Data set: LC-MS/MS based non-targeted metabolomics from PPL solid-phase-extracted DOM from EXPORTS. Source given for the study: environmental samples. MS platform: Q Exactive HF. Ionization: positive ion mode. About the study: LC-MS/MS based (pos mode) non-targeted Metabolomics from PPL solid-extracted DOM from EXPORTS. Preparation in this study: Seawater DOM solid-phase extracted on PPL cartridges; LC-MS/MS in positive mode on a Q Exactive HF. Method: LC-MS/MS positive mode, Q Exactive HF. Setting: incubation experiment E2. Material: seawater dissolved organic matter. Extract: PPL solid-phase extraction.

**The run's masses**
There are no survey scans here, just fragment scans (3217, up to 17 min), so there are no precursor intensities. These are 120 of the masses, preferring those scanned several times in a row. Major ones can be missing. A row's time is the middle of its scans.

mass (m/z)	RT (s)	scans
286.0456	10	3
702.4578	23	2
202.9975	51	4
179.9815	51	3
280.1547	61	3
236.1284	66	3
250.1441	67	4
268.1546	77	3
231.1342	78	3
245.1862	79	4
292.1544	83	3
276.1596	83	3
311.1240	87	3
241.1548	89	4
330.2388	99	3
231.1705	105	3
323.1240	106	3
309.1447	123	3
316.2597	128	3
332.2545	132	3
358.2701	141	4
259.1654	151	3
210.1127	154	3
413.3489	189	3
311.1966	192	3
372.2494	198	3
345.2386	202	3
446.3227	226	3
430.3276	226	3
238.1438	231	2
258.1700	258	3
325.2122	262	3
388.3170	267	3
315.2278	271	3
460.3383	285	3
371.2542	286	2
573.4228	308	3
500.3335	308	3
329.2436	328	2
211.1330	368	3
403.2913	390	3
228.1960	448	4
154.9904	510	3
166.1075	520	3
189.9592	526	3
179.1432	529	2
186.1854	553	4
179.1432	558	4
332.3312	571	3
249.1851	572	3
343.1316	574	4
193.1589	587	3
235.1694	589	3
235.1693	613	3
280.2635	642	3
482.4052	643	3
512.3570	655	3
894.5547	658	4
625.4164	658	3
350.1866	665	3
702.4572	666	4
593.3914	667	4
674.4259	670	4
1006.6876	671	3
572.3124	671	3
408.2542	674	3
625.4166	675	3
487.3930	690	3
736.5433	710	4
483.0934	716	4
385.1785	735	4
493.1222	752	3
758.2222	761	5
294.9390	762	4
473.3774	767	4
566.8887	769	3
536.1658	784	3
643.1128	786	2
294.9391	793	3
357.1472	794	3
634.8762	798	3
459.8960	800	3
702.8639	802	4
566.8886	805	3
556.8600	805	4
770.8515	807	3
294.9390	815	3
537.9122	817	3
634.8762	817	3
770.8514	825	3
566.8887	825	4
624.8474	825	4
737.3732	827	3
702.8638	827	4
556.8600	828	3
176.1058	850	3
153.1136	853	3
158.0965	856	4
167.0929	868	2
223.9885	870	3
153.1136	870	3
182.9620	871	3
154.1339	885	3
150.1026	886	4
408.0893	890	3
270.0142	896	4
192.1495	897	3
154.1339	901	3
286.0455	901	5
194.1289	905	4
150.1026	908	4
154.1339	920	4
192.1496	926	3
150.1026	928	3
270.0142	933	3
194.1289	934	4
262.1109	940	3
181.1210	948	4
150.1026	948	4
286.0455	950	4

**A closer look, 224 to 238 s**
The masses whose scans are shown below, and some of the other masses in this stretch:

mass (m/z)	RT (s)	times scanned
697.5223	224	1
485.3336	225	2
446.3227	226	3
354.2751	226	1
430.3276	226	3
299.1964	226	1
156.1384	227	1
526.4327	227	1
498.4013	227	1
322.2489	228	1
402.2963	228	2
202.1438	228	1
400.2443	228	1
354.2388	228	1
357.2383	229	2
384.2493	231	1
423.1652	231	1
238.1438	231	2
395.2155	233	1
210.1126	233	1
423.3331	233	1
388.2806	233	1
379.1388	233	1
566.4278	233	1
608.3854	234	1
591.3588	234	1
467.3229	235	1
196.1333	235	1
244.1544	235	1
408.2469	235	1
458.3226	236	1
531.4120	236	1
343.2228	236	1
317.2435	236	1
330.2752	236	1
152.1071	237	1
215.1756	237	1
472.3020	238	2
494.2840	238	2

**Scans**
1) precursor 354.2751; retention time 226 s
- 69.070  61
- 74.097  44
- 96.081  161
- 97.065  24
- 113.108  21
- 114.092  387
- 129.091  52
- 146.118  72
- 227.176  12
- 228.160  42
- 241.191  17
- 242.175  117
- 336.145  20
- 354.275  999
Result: Ion formula probably C19H36N3O3+. Estimated probability 0.62.
Peaks:
354.275 C19H36N3O3+ precursor
241.191 C13H25N2O2+
228.160 C12H22NO3+
146.118 C7H16NO2+
129.091 C7H13O2+
114.092 C6H12NO+
113.108 C6H13N2+
97.065 C6H9O+
96.081 C6H10N+
74.097 C4H12N+
69.070 C5H9+

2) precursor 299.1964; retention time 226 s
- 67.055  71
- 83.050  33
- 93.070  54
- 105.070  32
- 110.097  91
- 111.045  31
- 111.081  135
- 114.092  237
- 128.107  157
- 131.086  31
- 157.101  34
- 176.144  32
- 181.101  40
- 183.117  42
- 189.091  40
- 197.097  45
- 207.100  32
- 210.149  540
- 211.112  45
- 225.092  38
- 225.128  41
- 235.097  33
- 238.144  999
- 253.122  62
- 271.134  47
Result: Likely formula C15H26N2O4 ([M+H]+, ion C15H27N2O4+). This scan alone may not settle the call. Estimated probability 0.79.
Peaks:
238.144 C13H20NO3+ (C2H7NO lost)
210.149 C12H20NO2+ (C3H7NO2 lost)
189.091 C12H13O2+
183.117 C14H15+
128.107 C7H14NO+
114.092 C6H12NO+
111.081 C7H11O+
110.097 C7H12N+
93.070 C7H9+
67.055 C5H7+

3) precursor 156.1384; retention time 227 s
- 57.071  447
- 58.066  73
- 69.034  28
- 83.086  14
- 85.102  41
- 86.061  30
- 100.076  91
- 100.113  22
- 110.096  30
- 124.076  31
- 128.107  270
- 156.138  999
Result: Likely formula C9H17NO ([M+H]+, ion C9H18NO+). Estimated probability 0.73.
Peaks:
156.138 C9H18NO+ precursor
128.107 C7H14NO+ (C2H4 lost)
110.096 C7H12N+ (C2H6O lost)
100.113 C6H14N+ (C3H4O lost)
100.076 C5H10NO+ (C4H8 lost)
86.061 C4H8NO+ (C5H10 lost)
85.102 C6H13+ (C3H5NO lost)
69.034 C4H5O+ (C5H13N lost)
58.066 C3H8N+ (C6H10O lost)
57.071 C4H9+ (C5H9NO lost)

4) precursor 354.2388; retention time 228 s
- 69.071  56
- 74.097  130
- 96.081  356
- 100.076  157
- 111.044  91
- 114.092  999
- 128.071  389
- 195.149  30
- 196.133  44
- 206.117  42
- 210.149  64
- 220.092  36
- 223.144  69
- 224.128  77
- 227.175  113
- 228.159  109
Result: Likely formula C18H31N3O4 ([M+H]+, ion C18H32N3O4+). Estimated probability 0.72.
Peaks:
228.159 C12H22NO3+
227.175 C12H23N2O2+
224.128 C12H18NO3+
223.144 C12H19N2O2+
210.149 C12H20NO2+
196.133 C11H18NO2+
128.071 C6H10NO2+
114.092 C6H12NO+
111.044 C6H7O2+
100.076 C5H10NO+
96.081 C6H10N+
74.097 C4H12N+
69.071 C5H9+
Structure candidates for C18H31N3O4 [M+H]+, most likely first:
O=C1CCCCCNC(=O)CCCCC(=O)NC(=O)CCCCCN1 (in silico), p=17%
not listed, p=83%

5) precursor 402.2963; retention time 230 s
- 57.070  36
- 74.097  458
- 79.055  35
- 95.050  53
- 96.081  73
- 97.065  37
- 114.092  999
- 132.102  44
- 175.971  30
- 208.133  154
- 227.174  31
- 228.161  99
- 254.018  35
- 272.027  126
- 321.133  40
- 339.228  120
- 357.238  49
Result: Fragments with one fitting formula: 114.092 C6H12NO+, 96.081 C6H10N+, 95.050 C6H7O+, 74.097 C4H12N+. Tentative formulas, best first: C20H40N3O5+, score 0.23.

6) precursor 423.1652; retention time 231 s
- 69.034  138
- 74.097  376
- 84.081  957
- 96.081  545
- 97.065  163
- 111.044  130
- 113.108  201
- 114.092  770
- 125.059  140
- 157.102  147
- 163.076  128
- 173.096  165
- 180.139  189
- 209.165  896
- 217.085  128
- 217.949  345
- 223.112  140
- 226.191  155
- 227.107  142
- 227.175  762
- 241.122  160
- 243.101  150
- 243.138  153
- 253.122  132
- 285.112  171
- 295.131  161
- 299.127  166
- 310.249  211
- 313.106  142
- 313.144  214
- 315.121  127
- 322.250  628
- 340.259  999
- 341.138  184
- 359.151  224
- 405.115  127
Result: Fragments with one fitting formula: 157.102 C12H13+, 114.092 C6H12NO+, 113.108 C6H13N2+, 111.044 C6H7O2+, 97.065 C6H9O+, 96.081 C6H10N+, 84.081 C5H10N+, 69.034 C4H5O+.

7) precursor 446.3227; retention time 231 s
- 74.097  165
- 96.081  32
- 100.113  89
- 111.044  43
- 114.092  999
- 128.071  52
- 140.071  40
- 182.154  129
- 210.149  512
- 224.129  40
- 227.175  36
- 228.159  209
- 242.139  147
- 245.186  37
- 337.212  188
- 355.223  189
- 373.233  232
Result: [M+NH4]+ of C22H40N2O6; a weak lead is O=C(O)CCCCCC(=O)NCCCCCCCCNC(=O)CCCCCC(=O)O or something close to it. Estimated probability 0.51. Class: Fatty Acyls.
Peaks:
242.139 C12H20NO4+
228.159 C12H22NO3+
224.129 C12H18NO3+
210.149 C12H20NO2+
182.154 C11H20NO+
128.071 C6H10NO2+
114.092 C6H12NO+
111.044 C6H7O2+
100.113 C6H14N+
74.097 C4H12N+

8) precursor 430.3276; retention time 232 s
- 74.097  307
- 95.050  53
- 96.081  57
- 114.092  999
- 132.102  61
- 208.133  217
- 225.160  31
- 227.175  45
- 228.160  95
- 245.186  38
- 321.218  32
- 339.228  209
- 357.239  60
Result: Tentative formulas, best first: C22H44N3O5+, score 0.59. If right, neutral C22H43N3O5, [M+H]+. If C22H44N3O5+: fragment formulas: 357.239 C18H33N2O5+, 228.160 C12H22NO3+, 208.133 C12H18NO2+, 132.102 C6H14NO2+, 114.092 C6H12NO+, 96.081 C6H10N+, 95.050 C6H7O+, 74.097 C4H12N+.

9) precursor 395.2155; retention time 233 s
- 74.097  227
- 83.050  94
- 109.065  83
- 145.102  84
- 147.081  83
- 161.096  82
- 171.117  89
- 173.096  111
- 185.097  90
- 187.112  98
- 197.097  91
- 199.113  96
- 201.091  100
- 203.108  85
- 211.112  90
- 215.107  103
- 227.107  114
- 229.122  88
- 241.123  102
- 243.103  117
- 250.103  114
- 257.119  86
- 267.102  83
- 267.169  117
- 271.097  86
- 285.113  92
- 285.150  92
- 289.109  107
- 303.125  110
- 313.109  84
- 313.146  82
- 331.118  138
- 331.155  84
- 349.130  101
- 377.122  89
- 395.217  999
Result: Likely formula C18H32N2O6 ([M+Na]+, ion C18H32N2NaO6+). This ion alone may not settle the call. Estimated probability 0.86.
Peaks:
395.217 C18H32N2NaO6+ precursor
267.169 C12H24N2NaO3+
257.119 C16H17O3+
243.103 C15H15O3+
241.123 C16H17O2+
229.122 C15H17O2+
227.107 C15H15O2+
215.107 C14H15O2+
211.112 C15H15O+
203.108 C13H15O2+
201.091 C13H13O2+
199.113 C14H15O+
197.097 C14H13O+
187.112 C13H15O+
185.097 C13H13O+
173.096 C12H13O+
171.117 C13H15+
161.096 C11H13O+
147.081 C10H11O+
145.102 C11H13+
109.065 C7H9O+
83.050 C5H7O+
74.097 C4H12N+

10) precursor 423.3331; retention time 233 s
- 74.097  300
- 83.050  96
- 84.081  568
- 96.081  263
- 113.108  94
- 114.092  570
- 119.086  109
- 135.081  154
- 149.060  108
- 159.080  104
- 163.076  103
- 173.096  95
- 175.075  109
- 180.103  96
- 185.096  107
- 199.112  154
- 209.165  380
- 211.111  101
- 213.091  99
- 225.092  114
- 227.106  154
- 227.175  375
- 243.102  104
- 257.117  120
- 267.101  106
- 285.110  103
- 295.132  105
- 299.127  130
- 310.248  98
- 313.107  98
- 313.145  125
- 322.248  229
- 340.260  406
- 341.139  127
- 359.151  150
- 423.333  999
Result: Fragments with one fitting formula: 173.096 C12H13O+, 135.081 C9H11O+, 119.086 C9H11+, 114.092 C6H12NO+, 113.108 C6H13N2+, 96.081 C6H10N+, 84.081 C5H10N+, 83.050 C5H7O+, 74.097 C4H12N+. Tentative formulas, best first: C23H43N4O3+, score 0.19.

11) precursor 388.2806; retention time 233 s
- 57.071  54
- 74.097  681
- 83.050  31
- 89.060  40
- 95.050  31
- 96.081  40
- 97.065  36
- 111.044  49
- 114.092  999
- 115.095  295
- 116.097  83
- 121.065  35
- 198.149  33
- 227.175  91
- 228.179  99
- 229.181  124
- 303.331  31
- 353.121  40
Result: Ion formula probably C19H38N3O5+. This ion alone may not settle the call. Estimated probability 0.86.
Peaks:
229.181 C13H25O3+
227.175 C12H23N2O2+
114.092 C6H12NO+
111.044 C6H7O2+
96.081 C6H10N+
74.097 C4H12N+
57.071 C4H9+

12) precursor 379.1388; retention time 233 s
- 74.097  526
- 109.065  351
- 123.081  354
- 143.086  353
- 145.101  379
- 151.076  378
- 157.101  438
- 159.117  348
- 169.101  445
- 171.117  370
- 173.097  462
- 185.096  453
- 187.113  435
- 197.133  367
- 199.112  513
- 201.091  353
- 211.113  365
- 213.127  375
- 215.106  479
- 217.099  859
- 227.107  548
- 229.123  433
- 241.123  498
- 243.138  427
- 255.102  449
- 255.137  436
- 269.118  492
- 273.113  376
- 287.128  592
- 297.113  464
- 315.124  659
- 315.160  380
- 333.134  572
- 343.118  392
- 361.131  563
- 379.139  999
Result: Likely formula C19H22O8 ([M+H]+, ion C19H23O8+). Estimated probability 0.83.
Peaks:
379.139 C19H23O8+ precursor
343.118 C19H19O6+ (2 H2O lost)
333.134 C18H21O6+ (CH2O2 lost)
315.124 C18H19O5+ (CH2O2 + H2O lost)
297.113 C18H17O4+
287.128 C17H19O4+ (C2H4O4 lost)
273.113 C16H17O4+
269.118 C17H17O3+
255.102 C16H15O3+
243.138 C16H19O2+
241.123 C16H17O2+
229.123 C15H17O2+
227.107 C15H15O2+
213.127 C15H17O+
211.113 C15H15O+
201.091 C13H13O2+
199.112 C14H15O+
197.133 C15H17+
187.113 C13H15O+
185.096 C13H13O+
173.097 C12H13O+
171.117 C13H15+
169.101 C13H13+
159.117 C12H15+
157.101 C12H13+
151.076 C9H11O2+
145.101 C11H13+
143.086 C11H11+
123.081 C8H11O+
109.065 C7H9O+

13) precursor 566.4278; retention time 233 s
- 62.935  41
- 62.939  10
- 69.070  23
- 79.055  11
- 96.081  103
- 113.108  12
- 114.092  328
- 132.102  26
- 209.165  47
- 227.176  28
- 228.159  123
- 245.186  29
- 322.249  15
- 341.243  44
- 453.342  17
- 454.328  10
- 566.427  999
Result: Fragments with one fitting formula: 132.102 C6H14NO2+, 114.092 C6H12NO+, 96.081 C6H10N+, 69.070 C5H9+.

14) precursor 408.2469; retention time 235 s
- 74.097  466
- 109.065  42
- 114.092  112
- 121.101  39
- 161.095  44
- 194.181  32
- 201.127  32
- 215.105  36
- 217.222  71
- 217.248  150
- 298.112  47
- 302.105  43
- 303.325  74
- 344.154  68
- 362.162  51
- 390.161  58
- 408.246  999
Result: Likely formula C19H35N3O5 ([M+Na]+, ion C19H35N3NaO5+). This ion alone may not settle the call. Estimated probability 0.87.
Peaks:
408.246 C19H35N3NaO5+ precursor
215.105 C12H16NaO2+
201.127 C14H17O+
121.101 C9H13+
114.092 C6H12NO+
109.065 C7H9O+
74.097 C4H12N+

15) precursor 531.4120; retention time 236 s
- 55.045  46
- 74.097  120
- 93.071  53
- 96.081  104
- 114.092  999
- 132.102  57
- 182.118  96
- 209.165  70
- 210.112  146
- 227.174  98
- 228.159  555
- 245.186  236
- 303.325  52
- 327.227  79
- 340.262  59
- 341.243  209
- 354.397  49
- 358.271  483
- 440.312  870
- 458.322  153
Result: Likely formula C27H51N3O6 ([M+NH4]+, ion C27H55N4O6+). Estimated probability 0.88. Class: Fatty Acyls.
Peaks:
358.271 C18H36N3O4+
245.186 C12H25N2O3+
228.159 C12H22NO3+
210.112 C9H14N4O2+•
209.165 C12H21N2O+
182.118 C10H16NO2+
132.102 C6H14NO2+
114.092 C6H12NO+
96.081 C6H10N+
74.097 C4H12N+

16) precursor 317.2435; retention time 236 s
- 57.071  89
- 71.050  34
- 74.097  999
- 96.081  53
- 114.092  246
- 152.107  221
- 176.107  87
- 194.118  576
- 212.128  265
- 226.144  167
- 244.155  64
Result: Fragments with one fitting formula: 114.092 C6H12NO+, 96.081 C6H10N+, 74.097 C4H12N+. Tentative formulas, best first: C16H33N2O4+, score 0.15.

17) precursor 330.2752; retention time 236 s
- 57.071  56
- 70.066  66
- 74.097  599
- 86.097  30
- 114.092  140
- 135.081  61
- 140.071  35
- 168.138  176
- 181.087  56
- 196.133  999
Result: Ion formula probably C17H36N3O3+. The call may need more than this one scan. Some main peaks are unassigned, so the spectrum may be mixed.

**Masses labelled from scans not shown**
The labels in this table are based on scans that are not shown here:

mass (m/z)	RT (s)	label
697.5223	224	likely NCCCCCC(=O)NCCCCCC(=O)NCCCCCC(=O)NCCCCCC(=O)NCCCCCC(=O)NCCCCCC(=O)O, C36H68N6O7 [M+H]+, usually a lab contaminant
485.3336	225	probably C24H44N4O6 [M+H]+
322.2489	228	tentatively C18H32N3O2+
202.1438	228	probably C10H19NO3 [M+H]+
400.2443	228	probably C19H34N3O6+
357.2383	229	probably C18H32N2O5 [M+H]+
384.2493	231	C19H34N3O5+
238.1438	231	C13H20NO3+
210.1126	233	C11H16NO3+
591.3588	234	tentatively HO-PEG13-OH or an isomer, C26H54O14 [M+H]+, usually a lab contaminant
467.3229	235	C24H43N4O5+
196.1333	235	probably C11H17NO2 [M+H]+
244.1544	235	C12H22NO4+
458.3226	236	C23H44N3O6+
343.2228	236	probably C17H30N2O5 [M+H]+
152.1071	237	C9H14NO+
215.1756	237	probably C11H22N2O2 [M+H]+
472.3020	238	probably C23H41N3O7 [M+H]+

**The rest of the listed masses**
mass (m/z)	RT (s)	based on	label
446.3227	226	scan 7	tentatively O=C(O)CCCCCC(=O)NCCCCCCCCNC(=O)CCCCCC(=O)O or an isomer, C22H40N2O6 [M+NH4]+
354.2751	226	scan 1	tentatively C19H36N3O3+
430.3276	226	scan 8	unknown
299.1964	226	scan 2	probably C15H26N2O4 [M+H]+
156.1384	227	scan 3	probably C9H17NO [M+H]+
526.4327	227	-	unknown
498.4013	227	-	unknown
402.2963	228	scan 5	unknown
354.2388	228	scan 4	probably C18H31N3O4 [M+H]+
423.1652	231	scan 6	unknown
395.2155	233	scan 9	probably C18H32N2O6 [M+Na]+
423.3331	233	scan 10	unknown
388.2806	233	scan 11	tentatively C19H38N3O5+
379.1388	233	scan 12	probably C19H22O8 [M+H]+
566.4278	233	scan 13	unknown
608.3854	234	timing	probably [M+NH4]+ of the molecule that gives 591.3588 (tentatively HO-PEG13-OH or an isomer), usually a lab contaminant
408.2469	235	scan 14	probably C19H35N3O5 [M+Na]+
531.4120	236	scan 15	probably C27H51N3O6 [M+NH4]+
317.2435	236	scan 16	unknown
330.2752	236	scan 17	tentatively C17H36N3O3+ (the spectrum may be mixed)
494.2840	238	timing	probably [M+Na]+ of the molecule that gives 472.3020 (C23H41N3O7)

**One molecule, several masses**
- At 234 s, 2 masses probably come from one molecule, tentatively HO-PEG13-OH or an isomer (C26H54O14), usually a lab contaminant: 591.3588 [M+H]+ and 608.3854 [M+NH4]+.
- At 238 s, 2 masses probably come from one molecule, C23H41N3O7: 472.3020 [M+H]+ and 494.2840 [M+Na]+.